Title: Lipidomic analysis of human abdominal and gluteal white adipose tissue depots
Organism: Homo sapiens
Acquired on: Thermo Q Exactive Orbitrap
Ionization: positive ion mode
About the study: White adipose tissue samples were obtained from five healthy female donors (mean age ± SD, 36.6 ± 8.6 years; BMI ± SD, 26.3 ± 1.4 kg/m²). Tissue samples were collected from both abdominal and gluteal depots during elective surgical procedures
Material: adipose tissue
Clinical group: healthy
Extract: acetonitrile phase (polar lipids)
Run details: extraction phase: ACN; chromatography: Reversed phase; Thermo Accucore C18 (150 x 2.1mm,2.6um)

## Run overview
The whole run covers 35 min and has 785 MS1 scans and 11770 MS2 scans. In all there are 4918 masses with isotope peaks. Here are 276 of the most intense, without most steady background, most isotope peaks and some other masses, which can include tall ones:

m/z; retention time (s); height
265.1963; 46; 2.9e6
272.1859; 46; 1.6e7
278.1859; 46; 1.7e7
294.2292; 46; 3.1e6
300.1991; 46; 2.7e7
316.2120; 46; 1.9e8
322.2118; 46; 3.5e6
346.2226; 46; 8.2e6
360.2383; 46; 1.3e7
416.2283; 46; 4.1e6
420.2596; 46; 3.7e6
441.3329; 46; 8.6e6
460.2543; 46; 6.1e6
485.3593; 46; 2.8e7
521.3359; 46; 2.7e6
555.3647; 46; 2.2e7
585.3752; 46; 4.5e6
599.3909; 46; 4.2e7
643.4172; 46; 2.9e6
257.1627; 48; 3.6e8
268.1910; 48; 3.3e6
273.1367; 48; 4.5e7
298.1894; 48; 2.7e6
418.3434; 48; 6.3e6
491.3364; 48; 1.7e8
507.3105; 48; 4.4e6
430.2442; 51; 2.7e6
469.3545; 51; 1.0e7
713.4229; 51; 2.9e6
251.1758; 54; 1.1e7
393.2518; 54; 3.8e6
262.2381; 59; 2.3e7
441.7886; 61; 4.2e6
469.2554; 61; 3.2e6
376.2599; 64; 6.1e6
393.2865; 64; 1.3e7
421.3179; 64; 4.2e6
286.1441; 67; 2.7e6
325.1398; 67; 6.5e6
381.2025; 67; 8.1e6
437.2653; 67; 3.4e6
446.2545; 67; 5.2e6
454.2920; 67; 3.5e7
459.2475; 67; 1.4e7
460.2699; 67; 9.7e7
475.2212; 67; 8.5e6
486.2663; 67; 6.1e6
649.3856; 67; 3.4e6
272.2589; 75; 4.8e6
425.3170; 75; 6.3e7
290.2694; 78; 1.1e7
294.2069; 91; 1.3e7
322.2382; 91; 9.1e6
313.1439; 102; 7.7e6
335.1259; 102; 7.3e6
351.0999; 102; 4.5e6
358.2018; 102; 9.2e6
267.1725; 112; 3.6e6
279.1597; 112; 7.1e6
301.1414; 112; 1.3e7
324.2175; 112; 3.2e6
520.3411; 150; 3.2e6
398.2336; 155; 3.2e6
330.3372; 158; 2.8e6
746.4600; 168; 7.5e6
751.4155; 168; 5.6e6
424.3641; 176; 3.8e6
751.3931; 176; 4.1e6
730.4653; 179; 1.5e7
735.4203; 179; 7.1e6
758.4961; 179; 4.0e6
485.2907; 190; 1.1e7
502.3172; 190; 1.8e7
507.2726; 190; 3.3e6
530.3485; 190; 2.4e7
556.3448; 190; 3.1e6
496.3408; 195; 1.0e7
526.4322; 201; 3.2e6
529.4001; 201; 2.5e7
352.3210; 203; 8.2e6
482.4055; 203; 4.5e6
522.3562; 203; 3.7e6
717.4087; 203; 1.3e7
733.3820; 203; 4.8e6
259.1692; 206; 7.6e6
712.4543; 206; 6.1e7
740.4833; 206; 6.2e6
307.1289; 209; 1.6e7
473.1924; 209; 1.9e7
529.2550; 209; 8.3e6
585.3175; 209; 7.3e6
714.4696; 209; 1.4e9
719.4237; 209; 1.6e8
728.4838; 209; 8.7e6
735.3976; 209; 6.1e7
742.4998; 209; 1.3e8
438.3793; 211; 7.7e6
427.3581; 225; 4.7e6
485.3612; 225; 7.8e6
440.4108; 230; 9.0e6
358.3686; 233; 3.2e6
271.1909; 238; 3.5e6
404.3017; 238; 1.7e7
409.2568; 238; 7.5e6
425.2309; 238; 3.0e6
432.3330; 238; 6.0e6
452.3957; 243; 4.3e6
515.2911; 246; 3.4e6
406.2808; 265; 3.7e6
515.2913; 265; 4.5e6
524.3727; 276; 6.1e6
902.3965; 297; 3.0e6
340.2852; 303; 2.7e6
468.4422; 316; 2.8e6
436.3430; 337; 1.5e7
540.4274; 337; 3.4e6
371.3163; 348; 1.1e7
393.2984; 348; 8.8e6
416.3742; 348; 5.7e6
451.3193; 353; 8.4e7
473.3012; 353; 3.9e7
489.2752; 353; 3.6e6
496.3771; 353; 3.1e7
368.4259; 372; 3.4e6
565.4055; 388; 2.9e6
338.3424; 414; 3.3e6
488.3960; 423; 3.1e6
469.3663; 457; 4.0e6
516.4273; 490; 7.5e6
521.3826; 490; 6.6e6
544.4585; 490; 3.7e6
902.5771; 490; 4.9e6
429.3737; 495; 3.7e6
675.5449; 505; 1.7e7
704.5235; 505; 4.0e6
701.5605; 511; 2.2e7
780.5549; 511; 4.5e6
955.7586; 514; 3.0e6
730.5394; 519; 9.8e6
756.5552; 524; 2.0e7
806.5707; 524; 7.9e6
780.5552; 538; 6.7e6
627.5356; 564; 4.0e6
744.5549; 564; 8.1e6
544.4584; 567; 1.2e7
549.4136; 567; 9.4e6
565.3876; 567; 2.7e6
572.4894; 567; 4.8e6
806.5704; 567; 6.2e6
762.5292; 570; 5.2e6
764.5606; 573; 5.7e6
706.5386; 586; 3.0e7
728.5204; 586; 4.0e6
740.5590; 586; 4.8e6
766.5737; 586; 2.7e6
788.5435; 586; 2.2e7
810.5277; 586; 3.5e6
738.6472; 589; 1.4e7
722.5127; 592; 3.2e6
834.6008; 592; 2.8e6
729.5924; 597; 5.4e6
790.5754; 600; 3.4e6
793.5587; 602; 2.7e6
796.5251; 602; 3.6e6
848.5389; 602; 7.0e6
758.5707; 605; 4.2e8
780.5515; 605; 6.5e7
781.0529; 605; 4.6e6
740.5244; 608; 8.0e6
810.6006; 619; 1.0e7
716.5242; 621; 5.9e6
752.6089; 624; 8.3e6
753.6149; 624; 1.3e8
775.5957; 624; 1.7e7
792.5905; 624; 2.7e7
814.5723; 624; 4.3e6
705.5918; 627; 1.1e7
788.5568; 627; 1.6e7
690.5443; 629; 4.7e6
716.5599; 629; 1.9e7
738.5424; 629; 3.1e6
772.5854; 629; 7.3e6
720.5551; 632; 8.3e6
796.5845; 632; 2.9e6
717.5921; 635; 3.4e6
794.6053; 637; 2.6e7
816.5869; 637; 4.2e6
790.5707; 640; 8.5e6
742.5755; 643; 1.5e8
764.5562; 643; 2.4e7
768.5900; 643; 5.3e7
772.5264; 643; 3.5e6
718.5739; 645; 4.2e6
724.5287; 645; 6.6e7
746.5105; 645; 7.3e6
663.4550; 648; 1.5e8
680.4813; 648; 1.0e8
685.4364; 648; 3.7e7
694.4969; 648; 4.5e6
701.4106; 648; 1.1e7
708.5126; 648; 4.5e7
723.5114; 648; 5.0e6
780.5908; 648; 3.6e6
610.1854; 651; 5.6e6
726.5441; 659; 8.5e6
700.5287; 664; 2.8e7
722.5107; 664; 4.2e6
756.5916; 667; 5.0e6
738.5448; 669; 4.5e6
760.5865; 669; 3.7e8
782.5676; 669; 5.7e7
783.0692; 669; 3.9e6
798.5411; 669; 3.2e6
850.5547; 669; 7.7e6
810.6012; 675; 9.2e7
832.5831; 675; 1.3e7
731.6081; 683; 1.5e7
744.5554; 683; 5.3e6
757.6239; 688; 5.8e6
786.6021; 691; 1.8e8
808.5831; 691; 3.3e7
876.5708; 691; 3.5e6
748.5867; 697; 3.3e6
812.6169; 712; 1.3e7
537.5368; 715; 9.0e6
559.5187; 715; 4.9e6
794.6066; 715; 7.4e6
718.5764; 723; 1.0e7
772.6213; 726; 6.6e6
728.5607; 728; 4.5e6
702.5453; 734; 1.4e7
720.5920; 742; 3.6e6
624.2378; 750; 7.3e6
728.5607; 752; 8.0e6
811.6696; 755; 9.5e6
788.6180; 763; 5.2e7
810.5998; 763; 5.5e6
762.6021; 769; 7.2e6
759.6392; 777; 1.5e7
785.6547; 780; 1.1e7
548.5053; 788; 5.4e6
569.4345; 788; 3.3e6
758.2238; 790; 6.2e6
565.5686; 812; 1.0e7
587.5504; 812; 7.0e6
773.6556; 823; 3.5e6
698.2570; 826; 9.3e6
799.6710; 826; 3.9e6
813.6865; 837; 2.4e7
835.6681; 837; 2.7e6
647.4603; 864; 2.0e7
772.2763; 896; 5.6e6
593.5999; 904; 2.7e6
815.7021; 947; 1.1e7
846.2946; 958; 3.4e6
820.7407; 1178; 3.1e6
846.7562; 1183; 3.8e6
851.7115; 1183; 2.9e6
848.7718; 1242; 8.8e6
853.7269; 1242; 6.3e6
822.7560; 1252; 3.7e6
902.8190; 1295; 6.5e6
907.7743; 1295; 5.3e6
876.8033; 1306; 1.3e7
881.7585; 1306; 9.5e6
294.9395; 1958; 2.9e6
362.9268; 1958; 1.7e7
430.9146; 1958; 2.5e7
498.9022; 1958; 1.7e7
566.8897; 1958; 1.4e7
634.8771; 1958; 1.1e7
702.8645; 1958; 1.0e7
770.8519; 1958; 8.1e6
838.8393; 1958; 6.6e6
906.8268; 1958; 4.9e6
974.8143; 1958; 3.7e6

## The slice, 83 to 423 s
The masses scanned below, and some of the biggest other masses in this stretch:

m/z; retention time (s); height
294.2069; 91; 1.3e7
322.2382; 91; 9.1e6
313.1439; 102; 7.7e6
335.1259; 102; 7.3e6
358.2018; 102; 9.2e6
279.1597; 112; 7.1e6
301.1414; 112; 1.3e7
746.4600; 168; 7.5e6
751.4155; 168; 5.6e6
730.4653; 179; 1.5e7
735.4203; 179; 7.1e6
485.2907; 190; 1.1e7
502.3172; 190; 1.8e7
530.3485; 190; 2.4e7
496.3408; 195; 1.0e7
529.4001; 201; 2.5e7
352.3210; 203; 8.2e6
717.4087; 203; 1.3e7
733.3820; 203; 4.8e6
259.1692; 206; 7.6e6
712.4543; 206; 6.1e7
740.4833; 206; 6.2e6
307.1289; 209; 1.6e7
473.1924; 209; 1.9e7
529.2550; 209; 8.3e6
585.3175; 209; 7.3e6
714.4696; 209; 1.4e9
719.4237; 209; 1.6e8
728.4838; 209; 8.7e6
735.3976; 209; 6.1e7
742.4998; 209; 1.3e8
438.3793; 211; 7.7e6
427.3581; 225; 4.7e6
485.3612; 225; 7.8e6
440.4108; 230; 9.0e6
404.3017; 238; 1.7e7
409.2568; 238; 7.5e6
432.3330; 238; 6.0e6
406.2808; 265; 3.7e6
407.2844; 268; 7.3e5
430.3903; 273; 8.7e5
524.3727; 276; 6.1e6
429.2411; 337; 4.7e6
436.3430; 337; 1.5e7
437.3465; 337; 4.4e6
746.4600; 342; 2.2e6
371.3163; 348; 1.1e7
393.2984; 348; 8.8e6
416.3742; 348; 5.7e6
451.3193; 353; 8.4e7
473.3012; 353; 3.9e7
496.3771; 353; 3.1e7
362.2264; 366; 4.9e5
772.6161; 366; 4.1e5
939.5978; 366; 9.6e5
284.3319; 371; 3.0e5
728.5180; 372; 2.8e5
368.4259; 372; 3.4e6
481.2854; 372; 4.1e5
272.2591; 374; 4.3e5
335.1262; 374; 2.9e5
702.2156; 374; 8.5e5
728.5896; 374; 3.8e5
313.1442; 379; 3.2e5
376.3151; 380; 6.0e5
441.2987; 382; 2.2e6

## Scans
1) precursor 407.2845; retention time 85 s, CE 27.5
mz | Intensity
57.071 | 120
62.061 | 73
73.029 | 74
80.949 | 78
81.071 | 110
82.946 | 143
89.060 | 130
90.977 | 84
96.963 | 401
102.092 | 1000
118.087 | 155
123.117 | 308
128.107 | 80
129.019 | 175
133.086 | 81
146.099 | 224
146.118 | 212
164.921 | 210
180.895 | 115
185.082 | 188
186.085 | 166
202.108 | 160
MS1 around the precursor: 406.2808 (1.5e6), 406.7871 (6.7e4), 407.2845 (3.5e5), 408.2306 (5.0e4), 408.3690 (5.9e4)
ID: Ion formula C20H40NO7+; adduct and structure open. The selected precursor is its M+1 isotope peak. Estimated probability 0.96.

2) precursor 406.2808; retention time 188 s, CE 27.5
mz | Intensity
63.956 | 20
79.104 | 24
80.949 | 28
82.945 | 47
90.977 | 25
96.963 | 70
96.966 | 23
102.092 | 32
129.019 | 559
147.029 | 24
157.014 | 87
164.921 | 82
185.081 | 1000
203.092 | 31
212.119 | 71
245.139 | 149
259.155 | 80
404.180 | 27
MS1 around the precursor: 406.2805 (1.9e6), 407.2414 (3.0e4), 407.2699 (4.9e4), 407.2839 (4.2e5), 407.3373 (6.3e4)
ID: Tentatively CCCCCCOC(=O)C(O)(CC(=O)OCCCC)CC(=O)OCCCC or a related isomer (C20H36O7, [M+NH4]+). Estimated probability 0.52.
Chance of each structure for C20H36O7 [M+NH4]+: CCCCCCOC(=O)C(O)(CC(=O)OCCCC)CC(=O)OCCCC: 41%; CCCCCCOC(=O)CC(O)(CC(=O)OCCCC)C(=O)OCCCC (in silico): 7%; something else: 52%
Fragment ions: 259.155: C13H23O5+; 245.139: C12H21O5+; 185.081: C9H13O4+; 157.014: C6H5O5+; 129.019: C5H5O4+

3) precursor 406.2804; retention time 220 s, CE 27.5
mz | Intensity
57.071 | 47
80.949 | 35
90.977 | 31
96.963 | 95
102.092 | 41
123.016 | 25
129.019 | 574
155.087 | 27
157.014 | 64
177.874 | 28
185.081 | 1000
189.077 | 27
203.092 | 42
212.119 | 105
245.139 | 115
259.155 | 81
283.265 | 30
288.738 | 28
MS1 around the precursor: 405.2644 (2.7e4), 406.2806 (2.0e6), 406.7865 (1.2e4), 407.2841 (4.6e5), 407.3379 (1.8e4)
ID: Tentatively CCCCCCOC(=O)C(O)(CC(=O)OCCCC)CC(=O)OCCCC or a related isomer (C20H36O7, [M+NH4]+). Estimated probability 0.52.
Chance of each structure for C20H36O7 [M+NH4]+: CCCCCCOC(=O)C(O)(CC(=O)OCCCC)CC(=O)OCCCC: 41%; CCCCCCOC(=O)CC(O)(CC(=O)OCCCC)C(=O)OCCCC (in silico): 7%; something else: 52%
Fragment ions: 259.155: C13H23O5+; 245.139: C12H21O5+; 203.092: C9H15O5+; 185.081: C9H13O4+; 157.014: C6H5O5+; 129.019: C5H5O4+; 57.071: C4H9+

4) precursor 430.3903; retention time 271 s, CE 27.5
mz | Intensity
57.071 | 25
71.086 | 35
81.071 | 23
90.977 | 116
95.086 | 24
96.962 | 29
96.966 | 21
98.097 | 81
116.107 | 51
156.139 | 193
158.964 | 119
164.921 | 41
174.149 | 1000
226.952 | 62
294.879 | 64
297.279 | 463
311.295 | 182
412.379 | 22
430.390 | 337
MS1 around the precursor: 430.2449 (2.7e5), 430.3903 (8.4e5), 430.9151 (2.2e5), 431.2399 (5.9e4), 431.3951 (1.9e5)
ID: Ion C25H52NO4+, likely [M+H]+ of C25H51NO4; structure open. This scan alone may not settle the call. Estimated probability 0.89.
Chance of each structure for C25H51NO4 [M+H]+: CCCCCCCCCCCCCCCC(=O)OC(C)CN(CC(C)O)CC(C)O (in silico): 11%; something else: 89%
Fragment ions: 430.390: precursor; 311.295: C20H39O2+; 297.279: C19H37O2+; 174.149: C9H20NO2+; 156.139: C9H18NO+; 116.107: C6H14NO+; 98.097: C6H12N+

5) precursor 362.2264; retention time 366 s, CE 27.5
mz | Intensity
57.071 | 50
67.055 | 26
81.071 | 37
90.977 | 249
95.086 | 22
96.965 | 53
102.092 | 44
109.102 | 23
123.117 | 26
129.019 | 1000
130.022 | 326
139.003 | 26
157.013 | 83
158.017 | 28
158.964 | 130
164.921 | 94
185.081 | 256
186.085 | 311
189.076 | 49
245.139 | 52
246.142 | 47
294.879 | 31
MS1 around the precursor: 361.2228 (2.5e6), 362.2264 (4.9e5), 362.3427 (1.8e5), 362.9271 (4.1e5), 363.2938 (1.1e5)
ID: Likely Tributyl citrate, CCCCOC(=O)CC(O)(CC(=O)OCCCC)C(=O)OCCCC (C18H32O7, [M+H]+). Estimated probability 0.77. Class: Carboxylic acids and derivatives. The selected precursor is its M+1 isotope peak.

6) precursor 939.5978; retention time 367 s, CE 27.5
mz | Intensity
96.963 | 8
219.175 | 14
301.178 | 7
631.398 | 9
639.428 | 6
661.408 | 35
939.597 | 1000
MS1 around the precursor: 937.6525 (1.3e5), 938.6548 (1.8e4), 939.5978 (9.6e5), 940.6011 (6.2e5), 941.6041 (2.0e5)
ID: Likely CC(C)(C)c1cc(CCC(=O)OCC(CO)(COC(=O)CCc2cc(C(C)(C)C)c(O)c(C(C)(C)C)c2)COC(=O)CCc2cc(C(C)(C)C)c(O)c(C(C)(C)C)c2)cc(C(C)(C)C)c1O (C56H84O10, [M+Na]+). Estimated probability 0.72.
Chance of each structure for C56H84O10 [M+Na]+: CC(C)(C)c1cc(CCC(=O)OCC(CO)(COC(=O)CCc2cc(C(C)(C)C)c(O)c(C(C)(C)C)c2)COC(=O)CCc2cc(C(C)(C)C)c(O)c(C(C)(C)C)c2)cc(C(C)(C)C)c1O: 72%; something else: 28%
Fragment ions: 939.597: precursor; 661.408: C39H58NaO7+; 639.428: C39H59O7+; 631.398: C38H56NaO6+; 301.178: C17H26NaO3+; 219.175: C15H23O+ from *Cc1cc(C(C)(C)C)c(O)c(C(C)(C)C)c1

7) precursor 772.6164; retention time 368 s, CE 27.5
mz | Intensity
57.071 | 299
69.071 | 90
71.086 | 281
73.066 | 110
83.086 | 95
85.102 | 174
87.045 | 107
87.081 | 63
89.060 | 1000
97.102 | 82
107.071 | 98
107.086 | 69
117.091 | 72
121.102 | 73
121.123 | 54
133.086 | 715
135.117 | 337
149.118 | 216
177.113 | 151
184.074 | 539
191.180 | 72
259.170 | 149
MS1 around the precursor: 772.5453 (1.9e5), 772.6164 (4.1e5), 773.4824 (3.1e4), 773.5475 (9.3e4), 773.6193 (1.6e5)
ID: Fragments with one fitting formula: 149.118 C7H17O3+, 135.117 C10H15+, 133.086 C6H13O3+, 121.102 C9H13+, 117.091 C6H13O2+, 107.086 C8H11+, 107.071 C4H11O3+, 97.102 C7H13+, 89.060 C4H9O2+, 87.081 C5H11O+, 87.045 C4H7O2+, 85.102 C6H13+, 83.086 C6H11+.

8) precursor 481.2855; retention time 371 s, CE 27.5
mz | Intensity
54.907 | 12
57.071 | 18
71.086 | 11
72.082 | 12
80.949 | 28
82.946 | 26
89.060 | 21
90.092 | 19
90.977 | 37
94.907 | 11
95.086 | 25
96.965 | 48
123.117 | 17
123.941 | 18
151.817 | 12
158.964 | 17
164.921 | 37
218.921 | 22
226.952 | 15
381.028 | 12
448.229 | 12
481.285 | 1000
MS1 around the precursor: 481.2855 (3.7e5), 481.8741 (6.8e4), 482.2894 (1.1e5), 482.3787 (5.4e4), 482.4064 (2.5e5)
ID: Tentative composition C28H43NaO3P+. Another ion of the same compound would help confirm this.

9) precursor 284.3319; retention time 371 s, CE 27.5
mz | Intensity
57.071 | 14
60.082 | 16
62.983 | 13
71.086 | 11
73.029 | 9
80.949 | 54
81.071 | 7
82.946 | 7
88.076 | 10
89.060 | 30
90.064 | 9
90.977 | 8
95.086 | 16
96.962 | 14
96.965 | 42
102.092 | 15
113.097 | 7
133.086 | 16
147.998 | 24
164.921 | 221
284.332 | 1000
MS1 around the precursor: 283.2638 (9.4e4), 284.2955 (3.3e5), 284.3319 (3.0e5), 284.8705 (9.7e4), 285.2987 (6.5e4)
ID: Tentative composition C19H42N+. This spectrum alone may not be enough to confirm it. The spectrum may be mixed.

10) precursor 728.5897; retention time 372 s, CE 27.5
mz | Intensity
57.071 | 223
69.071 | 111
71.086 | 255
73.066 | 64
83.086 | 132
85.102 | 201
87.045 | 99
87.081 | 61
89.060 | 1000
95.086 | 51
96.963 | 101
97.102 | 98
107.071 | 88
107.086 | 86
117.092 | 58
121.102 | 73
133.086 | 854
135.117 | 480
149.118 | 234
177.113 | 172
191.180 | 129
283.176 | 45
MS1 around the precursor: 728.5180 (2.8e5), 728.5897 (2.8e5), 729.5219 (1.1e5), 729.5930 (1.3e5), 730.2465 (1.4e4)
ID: Tentatively CCCCCCCCCCCCCCCCCCOCCOCCOCCOCCOCCOCCOCCOCCOCCOCCO or a related isomer (C38H78O11, [M+NH4]+). Estimated probability 0.65. The spectrum may be mixed.
Fragment ions: 283.176: C12H27O7+; 191.180: C14H23+; 149.118: C7H17O3+; 135.117: C10H15+; 121.102: C9H13+; 117.092: C6H13O2+; 107.086: C8H11+; 107.071: C4H11O3+; 97.102: C7H13+; 95.086: C7H11+; 87.081: C5H11O+; 87.045: C4H7O2+; 85.102: C6H13+; 83.086: C6H11+; 73.066: C4H9O+; 71.086: C5H11+; 69.071: C5H9+; 57.071: C4H9+

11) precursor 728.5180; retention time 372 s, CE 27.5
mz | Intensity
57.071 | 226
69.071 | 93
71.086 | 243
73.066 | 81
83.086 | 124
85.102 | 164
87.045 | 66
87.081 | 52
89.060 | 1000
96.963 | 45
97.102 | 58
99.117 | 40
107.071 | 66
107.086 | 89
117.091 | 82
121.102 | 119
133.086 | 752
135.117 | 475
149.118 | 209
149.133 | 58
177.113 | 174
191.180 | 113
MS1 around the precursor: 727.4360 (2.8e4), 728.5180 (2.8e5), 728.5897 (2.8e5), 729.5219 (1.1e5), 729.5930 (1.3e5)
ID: Tentative composition C36H74NO13+. This spectrum alone may not be enough to confirm it. Estimated probability 0.81. The spectrum may be mixed.
Chance of each structure for C36H70O13 [M+NH4]+: CCCCCCCCCC(=O)OCCOCCOCCOCCOCCOCCOCCOCCOCCOCCOC(=O)CCCCC: 12%; CCCCC(CC)C(=O)OCCOCCOCCOCCOCCOCCOCCOCCOCCOCCOC(=O)C(CC)CCCC: 8%; CCCCCCCC(=O)OCCOCCOCCOCCOCCOCCOCCOCCOCCOCCOC(=O)C(CC)CCCC: 4%; something else: 76%
Fragment ions: 191.180: C14H23+; 177.113: C8H17O4+; 149.133: C11H17+; 149.118: C7H17O3+; 135.117: C10H15+; 133.086: C6H13O3+; 121.102: C9H13+; 117.091: C6H13O2+; 107.086: C8H11+; 107.071: C4H11O3+; 97.102: C7H13+; 89.060: C4H9O2+; 87.081: C5H11O+; 87.045: C4H7O2+; 85.102: C6H13+; 83.086: C6H11+; 73.066: C4H9O+; 71.086: C5H11+; 69.071: C5H9+; 57.071: C4H9+

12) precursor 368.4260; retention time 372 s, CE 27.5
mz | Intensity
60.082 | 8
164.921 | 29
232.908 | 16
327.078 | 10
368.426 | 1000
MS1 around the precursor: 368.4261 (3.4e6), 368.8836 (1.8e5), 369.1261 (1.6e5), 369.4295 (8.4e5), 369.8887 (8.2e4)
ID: Tentative composition C25H54N+.

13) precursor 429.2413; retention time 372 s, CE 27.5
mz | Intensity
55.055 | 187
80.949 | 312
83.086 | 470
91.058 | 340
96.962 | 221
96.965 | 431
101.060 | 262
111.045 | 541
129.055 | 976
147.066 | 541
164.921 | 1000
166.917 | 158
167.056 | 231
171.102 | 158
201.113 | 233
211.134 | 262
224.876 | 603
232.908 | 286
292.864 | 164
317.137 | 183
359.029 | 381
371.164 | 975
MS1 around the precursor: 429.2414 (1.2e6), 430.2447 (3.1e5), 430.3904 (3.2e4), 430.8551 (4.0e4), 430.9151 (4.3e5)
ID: Probably not a sample metabolite as such: magnesium adduct ion, MgC14H37N4O9+. This scan alone may not settle the call. Estimated probability 0.74.

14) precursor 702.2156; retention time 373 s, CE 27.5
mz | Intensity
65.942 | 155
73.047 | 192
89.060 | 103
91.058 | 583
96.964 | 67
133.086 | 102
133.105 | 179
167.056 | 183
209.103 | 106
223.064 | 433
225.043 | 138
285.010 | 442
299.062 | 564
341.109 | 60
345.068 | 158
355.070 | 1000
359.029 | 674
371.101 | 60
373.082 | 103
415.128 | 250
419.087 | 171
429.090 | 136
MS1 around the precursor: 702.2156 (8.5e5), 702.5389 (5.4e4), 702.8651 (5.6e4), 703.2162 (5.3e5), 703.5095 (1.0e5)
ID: Reads as siloxane background ion. Estimated probability 0.95.

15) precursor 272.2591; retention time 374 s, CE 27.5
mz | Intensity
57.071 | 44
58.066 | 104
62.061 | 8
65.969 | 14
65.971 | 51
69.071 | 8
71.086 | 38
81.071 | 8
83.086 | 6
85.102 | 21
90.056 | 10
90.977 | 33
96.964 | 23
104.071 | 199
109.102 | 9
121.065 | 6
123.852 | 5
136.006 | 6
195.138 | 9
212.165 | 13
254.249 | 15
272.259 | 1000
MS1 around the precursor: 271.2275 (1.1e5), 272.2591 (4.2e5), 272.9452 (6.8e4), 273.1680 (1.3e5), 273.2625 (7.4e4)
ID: Tentatively 2-(Dodecyldimethylammonio)acetate, CCCCCCCCCCCC[N+](C)(C)CC(=O)[O-] or a related isomer (C16H33NO2, [M+H]+). Estimated probability 0.68. Class: Carboxylic acids and derivatives.
Fragment ions: 272.259: precursor; 254.249: C16H32NO+ loss of H2O; 109.102: C8H13+; 104.071: C4H10NO2+; 90.056: C3H8NO2+; 85.102: C6H13+; 81.071: C6H9+; 71.086: C5H11+; 62.061: C2H8NO+; 58.066: C3H8N+; 57.071: C4H9+

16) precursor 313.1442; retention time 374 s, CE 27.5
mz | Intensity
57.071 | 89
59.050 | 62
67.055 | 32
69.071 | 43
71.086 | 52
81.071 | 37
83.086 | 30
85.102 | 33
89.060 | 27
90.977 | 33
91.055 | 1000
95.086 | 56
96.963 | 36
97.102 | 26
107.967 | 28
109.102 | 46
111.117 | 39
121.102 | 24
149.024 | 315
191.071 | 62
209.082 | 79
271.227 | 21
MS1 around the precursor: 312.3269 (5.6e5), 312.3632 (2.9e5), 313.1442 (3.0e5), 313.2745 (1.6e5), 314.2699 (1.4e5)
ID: [M+H]+ of C19H20O4; probably Benzyl butyl phthalate, CCCCOC(=O)c1ccccc1C(=O)OCc1ccccc1 or a near isomer. Estimated probability 0.89. The spectrum may be mixed.
Fragment ions: 209.082: C11H13O4+; 191.071: C11H11O3+; 149.024: C8H5O3+; 109.102: C8H13+; 95.086: C7H11+; 91.055: C7H7+; 71.086: C5H11+; 69.071: C5H9+; 59.050: C3H7O+; 57.071: C4H9+

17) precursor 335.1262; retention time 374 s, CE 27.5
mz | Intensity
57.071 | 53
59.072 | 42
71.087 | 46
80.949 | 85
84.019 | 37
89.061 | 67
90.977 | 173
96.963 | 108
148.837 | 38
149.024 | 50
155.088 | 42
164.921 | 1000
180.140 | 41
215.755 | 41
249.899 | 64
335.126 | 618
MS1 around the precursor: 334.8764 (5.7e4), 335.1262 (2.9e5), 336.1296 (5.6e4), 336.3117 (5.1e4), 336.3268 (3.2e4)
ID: Ion formula C19H20NaO4+; adduct and structure open. Another ion of the same compound would help confirm this. Much of the strong signal is not assigned to this ion.

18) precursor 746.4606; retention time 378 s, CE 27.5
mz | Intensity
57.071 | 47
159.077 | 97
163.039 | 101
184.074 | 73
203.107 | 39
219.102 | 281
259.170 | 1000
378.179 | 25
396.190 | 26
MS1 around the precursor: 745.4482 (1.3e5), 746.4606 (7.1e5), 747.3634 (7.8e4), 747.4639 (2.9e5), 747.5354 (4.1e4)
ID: Candidate ion formulas, none certain: C40H64N3O10+, score 0.21. Fragments with one fitting formula: 159.077 C6H11N2O3+.

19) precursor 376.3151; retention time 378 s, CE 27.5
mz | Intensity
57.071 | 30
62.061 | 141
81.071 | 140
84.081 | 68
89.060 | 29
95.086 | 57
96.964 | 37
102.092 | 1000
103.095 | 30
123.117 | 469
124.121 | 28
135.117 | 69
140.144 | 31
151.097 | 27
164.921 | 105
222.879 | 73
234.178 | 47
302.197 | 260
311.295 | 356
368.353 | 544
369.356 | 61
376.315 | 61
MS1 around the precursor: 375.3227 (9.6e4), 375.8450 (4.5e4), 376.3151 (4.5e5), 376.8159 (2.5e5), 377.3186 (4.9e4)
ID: Reads as multiply charged ion. Another ion of the same compound would help confirm this. Estimated probability 0.90.

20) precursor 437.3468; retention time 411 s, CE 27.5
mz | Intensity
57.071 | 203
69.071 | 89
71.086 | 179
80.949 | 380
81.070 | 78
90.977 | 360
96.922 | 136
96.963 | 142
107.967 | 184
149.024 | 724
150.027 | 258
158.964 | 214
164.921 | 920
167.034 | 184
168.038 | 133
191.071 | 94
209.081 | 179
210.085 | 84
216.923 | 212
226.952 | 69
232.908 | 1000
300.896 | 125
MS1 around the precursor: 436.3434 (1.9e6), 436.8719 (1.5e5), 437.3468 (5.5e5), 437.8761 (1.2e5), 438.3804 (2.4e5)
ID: Ion formula C26H46NO4+; adduct and structure open. The selected precursor is its M+1 isotope peak.

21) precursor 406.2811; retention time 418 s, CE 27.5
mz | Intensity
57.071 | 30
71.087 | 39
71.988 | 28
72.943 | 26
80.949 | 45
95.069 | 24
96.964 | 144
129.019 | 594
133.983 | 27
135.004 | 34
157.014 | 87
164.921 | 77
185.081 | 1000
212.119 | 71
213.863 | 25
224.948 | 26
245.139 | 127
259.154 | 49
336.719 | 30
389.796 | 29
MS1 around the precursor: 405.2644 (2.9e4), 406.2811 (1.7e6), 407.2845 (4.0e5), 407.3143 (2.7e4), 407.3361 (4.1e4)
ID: Tentatively CCCCCCOC(=O)C(O)(CC(=O)OCCCC)CC(=O)OCCCC or a related isomer (C20H36O7, [M+NH4]+). Estimated probability 0.52.
Chance of each structure for C20H36O7 [M+NH4]+: CCCCCCOC(=O)C(O)(CC(=O)OCCCC)CC(=O)OCCCC: 41%; CCCCCCOC(=O)CC(O)(CC(=O)OCCCC)C(=O)OCCCC (in silico): 7%; something else: 52%
Fragment ions: 259.154: C13H23O5+; 245.139: C12H21O5+; 185.081: C9H13O4+; 157.014: C6H5O5+; 129.019: C5H5O4+

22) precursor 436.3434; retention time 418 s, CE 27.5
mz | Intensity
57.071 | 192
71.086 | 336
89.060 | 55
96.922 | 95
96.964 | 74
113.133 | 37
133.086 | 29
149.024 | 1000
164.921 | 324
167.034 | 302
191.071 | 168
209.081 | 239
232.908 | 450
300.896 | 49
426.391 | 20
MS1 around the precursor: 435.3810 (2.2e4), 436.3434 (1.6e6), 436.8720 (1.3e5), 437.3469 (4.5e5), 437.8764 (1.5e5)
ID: Tentatively Diisononyl phthalate, CC(C)CCCCCCOC(=O)c1ccccc1C(=O)OCCCCCCC(C)C or a related isomer (C26H42O4, [M+NH4]+). Estimated probability 0.68.
Chance of each structure for C26H42O4 [M+NH4]+: Diisononyl phthalate, CC(C)CCCCCCOC(=O)c1ccccc1C(=O)OCCCCCCC(C)C: 27%; 3-O-pentadecyl 1-O-propyl benzene-1,3-dicarboxylate, CCCCCCCCCCCCCCCOC(=O)c1cccc(C(=O)OCCC)c1: 3%; Dinonyl phthalate, CCCCCCCCCOC(=O)c1ccccc1C(=O)OCCCCCCCCC: 3%; Octyl decyl phthalate, CCCCCCCCCCOC(=O)c1ccccc1C(=O)OCCCCCCCC: 3%; something else: 64%
Fragment ions: 209.081: C11H13O4+; 191.071: C11H11O3+; 167.034: C8H7O4+; 149.024: C8H5O3+; 71.086: C5H11+; 57.071: C4H9+

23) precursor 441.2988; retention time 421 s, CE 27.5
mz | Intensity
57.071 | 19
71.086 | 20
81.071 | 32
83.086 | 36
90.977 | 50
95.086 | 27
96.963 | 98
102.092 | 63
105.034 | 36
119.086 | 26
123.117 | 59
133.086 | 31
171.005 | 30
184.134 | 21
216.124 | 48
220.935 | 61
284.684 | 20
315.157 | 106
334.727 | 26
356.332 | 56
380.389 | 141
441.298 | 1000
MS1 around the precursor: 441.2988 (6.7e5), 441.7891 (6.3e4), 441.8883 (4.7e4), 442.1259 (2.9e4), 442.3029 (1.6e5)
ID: Ion formula C26H42NaO4+; adduct and structure open. This scan alone may not settle the call.

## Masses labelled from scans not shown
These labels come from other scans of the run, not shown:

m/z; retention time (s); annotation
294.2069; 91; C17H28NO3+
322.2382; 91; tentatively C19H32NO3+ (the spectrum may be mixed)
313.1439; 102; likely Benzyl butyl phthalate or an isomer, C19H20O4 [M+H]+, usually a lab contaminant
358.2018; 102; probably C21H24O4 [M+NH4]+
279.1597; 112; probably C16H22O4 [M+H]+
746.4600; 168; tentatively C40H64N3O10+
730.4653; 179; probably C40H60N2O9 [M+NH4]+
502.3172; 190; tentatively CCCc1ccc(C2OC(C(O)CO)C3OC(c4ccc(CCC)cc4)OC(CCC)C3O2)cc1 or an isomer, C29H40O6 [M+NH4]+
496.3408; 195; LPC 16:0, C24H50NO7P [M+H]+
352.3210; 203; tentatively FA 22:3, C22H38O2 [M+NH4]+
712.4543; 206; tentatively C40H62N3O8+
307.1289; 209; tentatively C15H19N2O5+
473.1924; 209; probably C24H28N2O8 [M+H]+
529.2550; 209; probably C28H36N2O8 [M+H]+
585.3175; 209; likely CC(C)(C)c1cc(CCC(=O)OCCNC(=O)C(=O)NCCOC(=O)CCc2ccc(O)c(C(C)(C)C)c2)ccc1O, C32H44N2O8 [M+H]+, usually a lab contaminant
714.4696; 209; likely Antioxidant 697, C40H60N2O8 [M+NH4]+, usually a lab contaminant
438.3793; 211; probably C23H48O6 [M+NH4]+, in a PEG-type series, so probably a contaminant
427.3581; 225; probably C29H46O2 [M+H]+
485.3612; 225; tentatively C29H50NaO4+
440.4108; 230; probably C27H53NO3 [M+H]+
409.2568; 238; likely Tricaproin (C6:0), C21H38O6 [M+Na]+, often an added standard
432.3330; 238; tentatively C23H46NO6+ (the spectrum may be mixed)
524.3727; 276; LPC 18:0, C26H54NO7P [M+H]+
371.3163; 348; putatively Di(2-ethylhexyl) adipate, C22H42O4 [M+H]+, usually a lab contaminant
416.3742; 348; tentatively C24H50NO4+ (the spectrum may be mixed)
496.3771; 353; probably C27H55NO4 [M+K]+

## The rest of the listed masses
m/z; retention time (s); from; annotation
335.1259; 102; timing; probably [M+Na]+ of the molecule that gives 313.1439 (likely Benzyl butyl phthalate or an isomer), usually a lab contaminant
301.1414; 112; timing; probably [M+Na]+ of the molecule that gives 279.1597 (C16H22O4)
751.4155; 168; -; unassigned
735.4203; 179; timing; probably [M+Na]+ of the molecule that gives 730.4653 (C40H60N2O9)
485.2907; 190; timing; probably [M+H]+ of the molecule that gives 502.3172 (C29H40O6)
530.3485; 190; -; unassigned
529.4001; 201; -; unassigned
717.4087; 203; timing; probably [M+Na]+ of the molecule that gives 712.4543 (tentatively C40H58N2O8)
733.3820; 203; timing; probably [M+K]+ of the molecule that gives 712.4543 (tentatively C40H58N2O8)
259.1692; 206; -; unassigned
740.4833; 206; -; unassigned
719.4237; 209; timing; probably [M+Na]+ of the molecule that gives 714.4696 (likely Antioxidant 697), usually a lab contaminant
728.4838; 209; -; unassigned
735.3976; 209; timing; probably [M+K]+ of the molecule that gives 714.4696 (likely Antioxidant 697), usually a lab contaminant
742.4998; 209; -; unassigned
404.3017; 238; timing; probably [M+NH4]+ of the molecule that gives 409.2568 (likely Tricaproin (C6:0)), often an added standard
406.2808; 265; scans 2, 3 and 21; tentatively CCCCCCOC(=O)C(O)(CC(=O)OCCCC)CC(=O)OCCCC or an isomer, C20H36O7 [M+NH4]+, usually a lab contaminant
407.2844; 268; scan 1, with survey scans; probably an isotope peak of 406.2808
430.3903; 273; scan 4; probably C25H51NO4 [M+H]+
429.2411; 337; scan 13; probably a magnesium adduct ion
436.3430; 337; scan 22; tentatively Diisononyl phthalate or an isomer, C26H42O4 [M+NH4]+, usually a lab contaminant
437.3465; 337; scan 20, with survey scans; probably an isotope peak of 436.3430
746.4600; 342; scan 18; unassigned
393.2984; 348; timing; probably [M+Na]+ of the molecule that gives 371.3163 (putatively Di(2-ethylhexyl) adipate), usually a lab contaminant
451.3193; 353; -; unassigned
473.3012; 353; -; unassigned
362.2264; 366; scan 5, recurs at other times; perhaps an isotope peak of C18H33O7+ (perhaps background, or a peak's tail)
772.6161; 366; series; probably a PEG-type polymer or detergent, one of a series 44.026 Da apart in neutral mass
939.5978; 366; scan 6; likely CC(C)(C)c1cc(CCC(=O)OCC(CO)(COC(=O)CCc2cc(C(C)(C)C)c(O)c(C(C)(C)C)c2)COC(=O)CCc2cc(C(C)(C)C)c(O)c(C(C)(C)C)c2)cc(C(C)(C)C)c1O, C56H84O10 [M+Na]+, usually a lab contaminant
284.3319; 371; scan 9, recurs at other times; tentatively C19H42N+ (the spectrum may be mixed) (perhaps background, or a peak's tail)
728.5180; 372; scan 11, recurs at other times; tentatively C36H74NO13+ (the spectrum may be mixed) (perhaps background, or a peak's tail)
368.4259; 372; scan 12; tentatively C25H54N+
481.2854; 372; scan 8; tentatively C28H43NaO3P+
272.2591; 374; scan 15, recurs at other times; tentatively 2-(Dodecyldimethylammonio)acetate or an isomer, C16H33NO2 [M+H]+, usually a lab contaminant (perhaps background, or a peak's tail)
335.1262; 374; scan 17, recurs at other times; probably C19H20NaO4+ (the spectrum may be mixed) (perhaps background, or a peak's tail)
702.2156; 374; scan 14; probably a siloxane background ion
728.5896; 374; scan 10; tentatively CCCCCCCCCCCCCCCCCCOCCOCCOCCOCCOCCOCCOCCOCCOCCOCCO or an isomer, C38H78O11 [M+NH4]+ (the spectrum may be mixed), usually a lab contaminant
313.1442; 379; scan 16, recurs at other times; likely Benzyl butyl phthalate or an isomer, C19H20O4 [M+H]+ (the spectrum may be mixed), usually a lab contaminant (perhaps background, or a peak's tail)
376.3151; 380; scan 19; probably a multiply charged ion
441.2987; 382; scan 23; probably C26H42NaO4+

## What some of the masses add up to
- At 102 s, 2 masses probably come from one molecule, likely Benzyl butyl phthalate or an isomer (C19H20O4), usually a lab contaminant: 313.1439 [M+H]+ and 335.1259 [M+Na]+.
- At 112 s, 2 masses probably come from one molecule, C16H22O4: 279.1597 [M+H]+ and 301.1414 [M+Na]+.
- At 179 s, 2 masses probably come from one molecule, C40H60N2O9: 730.4653 [M+NH4]+ and 735.4203 [M+Na]+.
- At 190 s, 2 masses probably come from one molecule, tentatively CCCc1ccc(C2OC(C(O)CO)C3OC(c4ccc(CCC)cc4)OC(CCC)C3O2)cc1 or an isomer (C29H40O6): 502.3172 [M+NH4]+ and 485.2907 [M+H]+.
- At 206 s, 3 masses probably come from one molecule, C40H58N2O8: 712.4543 [M+NH4]+, 717.4087 [M+Na]+ and 733.3820 [M+K]+.
- At 209 s, 3 masses probably come from one molecule, likely Antioxidant 697 (C40H60N2O8), usually a lab contaminant: 714.4696 [M+NH4]+, 719.4237 [M+Na]+ and 735.3976 [M+K]+.
- At 238 s, 2 masses probably come from one molecule, likely Tricaproin (C6:0) (C21H38O6), often an added standard: 409.2568 [M+Na]+ and 404.3017 [M+NH4]+.
- At 348 s, 2 masses probably come from one molecule, putatively Di(2-ethylhexyl) adipate (C22H42O4), usually a lab contaminant: 371.3163 [M+H]+ and 393.2984 [M+Na]+.